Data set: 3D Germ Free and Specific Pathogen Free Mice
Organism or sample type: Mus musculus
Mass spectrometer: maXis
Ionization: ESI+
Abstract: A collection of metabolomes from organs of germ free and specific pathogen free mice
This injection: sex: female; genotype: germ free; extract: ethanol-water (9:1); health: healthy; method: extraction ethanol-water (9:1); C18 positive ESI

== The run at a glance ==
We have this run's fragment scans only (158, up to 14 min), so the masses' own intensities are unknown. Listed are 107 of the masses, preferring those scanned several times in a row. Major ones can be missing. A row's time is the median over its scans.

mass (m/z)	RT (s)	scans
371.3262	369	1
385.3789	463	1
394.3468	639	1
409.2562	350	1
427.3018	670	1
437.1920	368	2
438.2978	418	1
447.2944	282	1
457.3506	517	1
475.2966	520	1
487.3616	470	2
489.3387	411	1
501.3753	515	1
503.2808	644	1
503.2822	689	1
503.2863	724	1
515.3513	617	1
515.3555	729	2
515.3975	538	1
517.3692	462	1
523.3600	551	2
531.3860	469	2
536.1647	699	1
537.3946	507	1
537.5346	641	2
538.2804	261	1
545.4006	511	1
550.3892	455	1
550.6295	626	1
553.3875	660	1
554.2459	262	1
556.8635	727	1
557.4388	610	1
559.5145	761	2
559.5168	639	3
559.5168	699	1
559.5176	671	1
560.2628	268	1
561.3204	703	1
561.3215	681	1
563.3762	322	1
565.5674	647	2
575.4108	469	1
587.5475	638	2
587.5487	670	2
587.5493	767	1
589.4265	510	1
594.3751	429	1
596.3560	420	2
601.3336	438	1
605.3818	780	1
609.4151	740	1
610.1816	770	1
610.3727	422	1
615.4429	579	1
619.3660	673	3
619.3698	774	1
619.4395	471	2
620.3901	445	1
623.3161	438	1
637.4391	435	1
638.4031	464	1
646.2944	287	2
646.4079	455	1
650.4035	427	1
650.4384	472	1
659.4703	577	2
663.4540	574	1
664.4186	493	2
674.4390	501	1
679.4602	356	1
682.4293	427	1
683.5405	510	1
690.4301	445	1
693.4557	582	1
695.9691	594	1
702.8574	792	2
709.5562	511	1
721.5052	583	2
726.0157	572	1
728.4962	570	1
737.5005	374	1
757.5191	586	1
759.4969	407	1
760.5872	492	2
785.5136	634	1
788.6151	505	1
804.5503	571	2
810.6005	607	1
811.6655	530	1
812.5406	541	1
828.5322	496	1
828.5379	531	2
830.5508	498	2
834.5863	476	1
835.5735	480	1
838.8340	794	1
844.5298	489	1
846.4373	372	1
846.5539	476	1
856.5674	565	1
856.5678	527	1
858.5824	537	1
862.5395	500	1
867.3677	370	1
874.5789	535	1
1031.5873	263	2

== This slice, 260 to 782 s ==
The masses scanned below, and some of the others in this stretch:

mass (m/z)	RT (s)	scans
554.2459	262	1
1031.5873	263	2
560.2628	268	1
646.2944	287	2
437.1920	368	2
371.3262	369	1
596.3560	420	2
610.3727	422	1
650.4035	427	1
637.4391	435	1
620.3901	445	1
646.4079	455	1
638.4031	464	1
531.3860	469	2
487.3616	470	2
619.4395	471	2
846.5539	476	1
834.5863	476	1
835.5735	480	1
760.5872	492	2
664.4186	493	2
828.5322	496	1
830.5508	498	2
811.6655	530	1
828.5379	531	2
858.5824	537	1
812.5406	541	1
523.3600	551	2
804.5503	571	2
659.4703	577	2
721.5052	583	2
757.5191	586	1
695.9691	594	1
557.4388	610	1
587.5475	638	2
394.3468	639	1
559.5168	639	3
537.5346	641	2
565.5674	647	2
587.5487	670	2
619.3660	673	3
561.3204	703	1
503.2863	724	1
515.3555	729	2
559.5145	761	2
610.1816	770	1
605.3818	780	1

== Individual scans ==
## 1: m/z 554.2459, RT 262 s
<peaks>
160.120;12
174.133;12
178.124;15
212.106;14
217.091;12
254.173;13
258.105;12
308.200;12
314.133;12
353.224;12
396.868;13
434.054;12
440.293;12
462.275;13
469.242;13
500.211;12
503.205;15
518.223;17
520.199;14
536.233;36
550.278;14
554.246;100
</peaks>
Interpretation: Level 4: C26H29F2N9O3 | [M+H]+.
Annotated peaks: 554.246: C26H30F2N9O3+ precursor; 536.233: C26H28F2N9O2+ (H2O lost); 520.199: C25H24F2N9O2+; 518.223: C26H26F2N9O+ (2 H2O lost); 503.205: C26H26FN7O3+•; 500.211: C26H24F2N9+ (3 H2O lost); 469.242: C24H29F2N7O+•; 178.124: C8H17FNO2+; 160.120: C5H14N5O+

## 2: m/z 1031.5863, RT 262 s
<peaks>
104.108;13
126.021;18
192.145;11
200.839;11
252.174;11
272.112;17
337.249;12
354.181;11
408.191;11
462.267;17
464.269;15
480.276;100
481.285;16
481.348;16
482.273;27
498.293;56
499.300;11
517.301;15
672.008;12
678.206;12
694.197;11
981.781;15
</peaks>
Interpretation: Best ion formula, uncertain: C52H91N2O14S2+. Confidence 0.87. Likely class: Steroids and steroid derivatives.
Annotated peaks: 464.269: C22H42NO7S+; 337.249: C19H33N2O3+; 252.174: C18H22N+
Possible structures for C26H45NO7S [2M+H]+ (probability): taurohyocholic acid, CC(CCC(=O)NCCS(=O)(=O)O)C1CCC2C3C(O)C(O)C4CC(O)CCC4(C)C3CCC12C (0.08); Taurocholic acid, CC(CCC(=O)NCCS(=O)(=O)O)C1CCC2C3C(O)CC4CC(O)CCC4(C)C3CC(O)C12C (0.03); none of these (0.89)

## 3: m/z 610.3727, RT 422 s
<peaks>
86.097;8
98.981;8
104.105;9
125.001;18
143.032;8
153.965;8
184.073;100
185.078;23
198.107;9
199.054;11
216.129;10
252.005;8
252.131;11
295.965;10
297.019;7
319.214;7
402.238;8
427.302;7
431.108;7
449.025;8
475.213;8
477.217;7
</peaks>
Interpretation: A weak lead: PC 21:1;O2, C29H56NO10P, [M+H]+. Confidence 0.57.
Annotated peaks: 252.005: C10H7NO5P+; 184.073: C5H15NO4P+; 86.097: C5H12N+

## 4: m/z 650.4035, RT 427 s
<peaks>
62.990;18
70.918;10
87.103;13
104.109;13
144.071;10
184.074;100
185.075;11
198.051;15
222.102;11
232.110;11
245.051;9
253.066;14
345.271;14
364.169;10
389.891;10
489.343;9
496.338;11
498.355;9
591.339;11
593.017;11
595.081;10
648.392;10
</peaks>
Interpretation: Best ion formula, uncertain: C32H61NO10P+. Confidence 0.57. Likely class: Glycerophospholipids.
Annotated peaks: 496.338: C24H51NO7P+ (C8H10O3 lost); 232.110: C10H19NO3P+; 198.051: C5H13NO5P+; 184.074: C5H15NO4P+

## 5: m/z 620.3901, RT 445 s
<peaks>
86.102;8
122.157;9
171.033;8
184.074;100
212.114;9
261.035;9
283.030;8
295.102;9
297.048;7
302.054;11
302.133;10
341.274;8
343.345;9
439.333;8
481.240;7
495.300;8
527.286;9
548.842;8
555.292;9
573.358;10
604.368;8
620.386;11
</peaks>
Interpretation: Best ion formula, uncertain: C31H59NO9P+.
Annotated peaks: 620.386: C31H59NO9P+ precursor; 573.358: C30H54O8P+ (CH5NO lost); 439.333: C26H48O3P+ (C5H11NO6 lost); 302.054: C12H15O7P+•; 261.035: C6H14O9P+; 184.074: C5H15NO4P+

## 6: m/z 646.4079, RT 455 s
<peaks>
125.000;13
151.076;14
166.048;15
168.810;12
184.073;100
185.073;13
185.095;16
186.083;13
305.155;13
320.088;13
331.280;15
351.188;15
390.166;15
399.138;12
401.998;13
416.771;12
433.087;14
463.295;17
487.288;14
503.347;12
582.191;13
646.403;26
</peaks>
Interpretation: Likely the lipid PS 27:1 (C33H62NO10P, [M+H-H2O]+). This scan alone may not settle the call. Confidence 0.70.
Annotated peaks: 646.403: C33H61NO9P+ precursor; 503.347: C27H52O6P+ (C6H9NO3 lost); 463.295: C26H41NO6+•; 390.166: C17H29NO7P+; 320.088: C12H19NO7P+; 305.155: C21H21O2+; 185.095: C13H13O+; 184.073: C5H15NO4P+; 151.076: C9H11O2+; 125.000: C2H6O4P+

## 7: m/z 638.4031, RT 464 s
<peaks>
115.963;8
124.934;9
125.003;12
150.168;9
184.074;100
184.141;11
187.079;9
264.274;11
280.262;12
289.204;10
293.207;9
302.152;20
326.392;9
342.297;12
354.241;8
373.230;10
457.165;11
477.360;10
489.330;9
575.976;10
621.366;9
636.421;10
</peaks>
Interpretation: A weak lead: PS 25:0, C31H60NO10P, [M+H]+. Confidence 0.57.
Annotated peaks: 477.360: C29H49O5+; 354.241: C16H37NO5P+; 302.152: C14H25NO4P+; 280.262: C18H34NO+; 184.074: C5H15NO4P+

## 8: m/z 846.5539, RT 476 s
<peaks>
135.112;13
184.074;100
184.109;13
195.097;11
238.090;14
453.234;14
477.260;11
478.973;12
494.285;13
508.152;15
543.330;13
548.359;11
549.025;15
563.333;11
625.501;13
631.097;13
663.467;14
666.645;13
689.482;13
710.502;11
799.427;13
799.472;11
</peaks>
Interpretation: Best ion formula, uncertain: C44H81NO12P+. This scan alone may not settle the call. Confidence 0.84.
Annotated peaks: 625.501: C37H69O7+; 563.333: C28H52O9P+; 548.359: C31H50NO7+; 543.330: C25H52O10P+; 494.285: C23H45NO8P+; 477.260: C23H42O8P+; 184.109: C6H19NO3P+; 184.074: C5H15NO4P+

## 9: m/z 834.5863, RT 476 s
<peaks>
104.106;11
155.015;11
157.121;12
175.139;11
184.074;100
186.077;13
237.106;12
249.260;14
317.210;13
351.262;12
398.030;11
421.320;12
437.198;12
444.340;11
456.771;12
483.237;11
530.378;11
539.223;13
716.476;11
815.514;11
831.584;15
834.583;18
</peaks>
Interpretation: Best ion formula, uncertain: C44H85NO11P+. This scan alone may not settle the call. Confidence 0.72.
Annotated peaks: 834.583: C44H85NO11P+ precursor; 716.476: C42H69O7P+•; 483.237: C21H40O10P+; 421.320: C25H43NO4+•; 317.210: C20H29O3+; 184.074: C5H15NO4P+

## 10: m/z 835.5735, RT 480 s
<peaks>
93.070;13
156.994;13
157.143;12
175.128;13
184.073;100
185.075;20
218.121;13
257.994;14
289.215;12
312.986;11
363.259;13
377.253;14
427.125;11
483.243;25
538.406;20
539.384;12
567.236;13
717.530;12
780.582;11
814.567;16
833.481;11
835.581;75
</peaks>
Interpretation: Best ion formula, uncertain: C43H84N2O11P+. This scan alone may not settle the call. Confidence 0.72.
Annotated peaks: 835.581: C43H84N2O11P+ precursor; 377.253: C19H37O7+; 289.215: C19H29O2+; 184.073: C5H15NO4P+; 93.070: C7H9+

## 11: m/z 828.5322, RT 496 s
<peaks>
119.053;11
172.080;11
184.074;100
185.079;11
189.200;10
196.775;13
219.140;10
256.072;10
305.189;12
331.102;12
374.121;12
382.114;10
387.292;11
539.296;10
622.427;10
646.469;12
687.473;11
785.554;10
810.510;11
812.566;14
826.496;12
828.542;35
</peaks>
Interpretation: Best ion formula, uncertain: C44H79NO11P+. This scan alone may not settle the call. Confidence 0.80.
Annotated peaks: 828.542: C44H79NO11P+ precursor; 687.473: C41H68O6P+; 622.427: C35H61NO6P+; 539.296: C25H48O10P+; 374.121: C12H25NO10P+; 256.072: C11H15NO4P+; 184.074: C5H15NO4P+
Possible structures for C44H78NO11P [M+H]+ (probability): CCCCCC=CCC1C(=CC2OC2CCCC(=O)OC(COC(=O)CCCCCCCCCCCCCCC)COP(=O)([O-])OCC[N+](C)(C)C)C(=O)CC1O (0.27); CCC=CCC(O)C=CC1C2CC(OO2)C1CC=CCCCC(=O)OC(COC(=O)CCCCCCCCCCCCCCC)COP(=O)([O-])OCC[N+](C)(C)C (0.03); none of these (0.70)

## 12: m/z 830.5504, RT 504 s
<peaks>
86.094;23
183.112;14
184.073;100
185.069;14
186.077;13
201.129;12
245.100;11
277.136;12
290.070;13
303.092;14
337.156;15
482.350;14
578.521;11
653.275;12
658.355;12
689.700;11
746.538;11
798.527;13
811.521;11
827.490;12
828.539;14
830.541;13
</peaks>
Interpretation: Best ion formula, uncertain: C44H81NO11P+.

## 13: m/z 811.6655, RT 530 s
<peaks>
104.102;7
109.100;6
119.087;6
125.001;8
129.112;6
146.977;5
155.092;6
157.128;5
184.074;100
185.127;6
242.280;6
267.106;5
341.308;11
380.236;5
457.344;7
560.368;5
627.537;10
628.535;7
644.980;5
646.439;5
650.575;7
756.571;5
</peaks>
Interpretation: Likely the lipid SM 42:3;O2 (C47H91N2O6P, [M+H]+). Confidence 0.84.
Annotated peaks: 457.344: C26H50O4P+; 184.074: C5H15NO4P+; 125.001: C2H6O4P+

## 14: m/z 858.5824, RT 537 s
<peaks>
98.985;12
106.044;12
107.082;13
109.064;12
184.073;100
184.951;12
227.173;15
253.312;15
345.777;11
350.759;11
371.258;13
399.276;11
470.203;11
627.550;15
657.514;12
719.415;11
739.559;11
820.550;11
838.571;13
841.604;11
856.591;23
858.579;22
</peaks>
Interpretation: Best ion formula, uncertain: C46H85NO11P+.

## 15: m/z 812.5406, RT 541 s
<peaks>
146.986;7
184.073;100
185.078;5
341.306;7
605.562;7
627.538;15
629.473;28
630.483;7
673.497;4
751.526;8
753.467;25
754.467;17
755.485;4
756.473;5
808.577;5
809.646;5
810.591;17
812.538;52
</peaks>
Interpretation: Best ion formula, uncertain: C42H80NNaO10P+. Confidence 0.62. Likely class: Glycerophospholipids.
Annotated peaks: 812.538: C42H80NNaO10P+ precursor; 755.485: C39H73NaO10P+ (C3H7N lost); 754.467: C38H70NNaO10P+ (C4H10 lost); 753.467: C39H71NaO10P+ (C3H9N lost); 751.526: C41H77NaO8P+ (CH3NO2 lost); 627.538: C41H71O4+; 341.306: C21H41O3+

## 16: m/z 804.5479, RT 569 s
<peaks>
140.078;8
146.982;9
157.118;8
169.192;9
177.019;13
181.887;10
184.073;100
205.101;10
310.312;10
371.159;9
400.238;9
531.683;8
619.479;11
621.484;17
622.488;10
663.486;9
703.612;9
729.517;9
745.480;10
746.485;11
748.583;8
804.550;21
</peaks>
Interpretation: A weak lead: PC 38:7, C46H78NO8P, [M+H]+. This scan alone may not settle the call. Confidence 0.64.
Annotated peaks: 804.550: C46H79NO8P+ precursor; 746.485: C43H71O8P+•; 745.480: C43H70O8P+ (C3H9N lost); 621.484: C34H70O7P+ (C12H9NO lost); 310.312: C20H40NO+; 205.101: C16H13+; 184.073: C5H15NO4P+

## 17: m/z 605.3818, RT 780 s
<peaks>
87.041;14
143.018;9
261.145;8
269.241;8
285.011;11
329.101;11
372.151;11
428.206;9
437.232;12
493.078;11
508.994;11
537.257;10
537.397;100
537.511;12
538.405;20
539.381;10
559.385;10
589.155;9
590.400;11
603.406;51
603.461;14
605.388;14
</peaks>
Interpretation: Best ion formula, uncertain: C38H53O6+. Much of the strong signal is not assigned to this ion.

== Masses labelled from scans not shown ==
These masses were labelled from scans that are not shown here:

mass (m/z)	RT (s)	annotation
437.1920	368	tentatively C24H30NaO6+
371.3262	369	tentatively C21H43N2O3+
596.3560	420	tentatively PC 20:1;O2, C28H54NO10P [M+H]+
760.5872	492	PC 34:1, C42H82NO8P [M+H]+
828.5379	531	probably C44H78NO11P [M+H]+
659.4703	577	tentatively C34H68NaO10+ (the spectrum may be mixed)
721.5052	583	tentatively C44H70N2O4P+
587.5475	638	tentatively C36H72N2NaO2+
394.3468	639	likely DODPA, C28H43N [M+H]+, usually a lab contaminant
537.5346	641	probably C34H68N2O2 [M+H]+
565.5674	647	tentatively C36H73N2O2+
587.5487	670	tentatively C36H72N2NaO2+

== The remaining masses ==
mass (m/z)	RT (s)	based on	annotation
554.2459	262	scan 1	probably C26H29F2N9O3 [M+H]+
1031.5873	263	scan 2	tentatively C52H91N2O14S2+
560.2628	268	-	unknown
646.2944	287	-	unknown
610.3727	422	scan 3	tentatively PC 21:1;O2, C29H56NO10P [M+H]+
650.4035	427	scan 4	tentatively C32H61NO10P+
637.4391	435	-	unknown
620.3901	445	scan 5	tentatively C31H59NO9P+
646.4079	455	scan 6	likely PS 27:1, C33H62NO10P [M+H-H2O]+
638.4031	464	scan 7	tentatively PS 25:0, C31H60NO10P [M+H]+
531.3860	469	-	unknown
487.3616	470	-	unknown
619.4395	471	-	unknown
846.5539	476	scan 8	tentatively C44H81NO12P+
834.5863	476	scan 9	tentatively C44H85NO11P+
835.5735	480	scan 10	tentatively C43H84N2O11P+
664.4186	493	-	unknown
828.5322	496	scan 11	tentatively C44H79NO11P+
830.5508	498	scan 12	tentatively C44H81NO11P+
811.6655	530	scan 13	likely SM 42:3;O2, C47H91N2O6P [M+H]+
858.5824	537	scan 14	tentatively C46H85NO11P+
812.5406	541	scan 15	tentatively C42H80NNaO10P+
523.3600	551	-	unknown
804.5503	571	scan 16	tentatively PC 38:7, C46H78NO8P [M+H]+
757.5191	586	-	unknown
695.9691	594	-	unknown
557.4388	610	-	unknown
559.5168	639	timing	probably [M+Na]+ of the molecule that gives 537.5346 (C34H68N2O2)
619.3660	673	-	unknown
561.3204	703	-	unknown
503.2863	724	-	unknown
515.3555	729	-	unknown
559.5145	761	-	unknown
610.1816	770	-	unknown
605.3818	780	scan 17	tentatively C38H53O6+ (the spectrum may be mixed)

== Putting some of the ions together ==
- At 641 s, 2 masses probably come from one molecule, C34H68N2O2: 537.5346 [M+H]+ and 559.5168 [M+Na]+.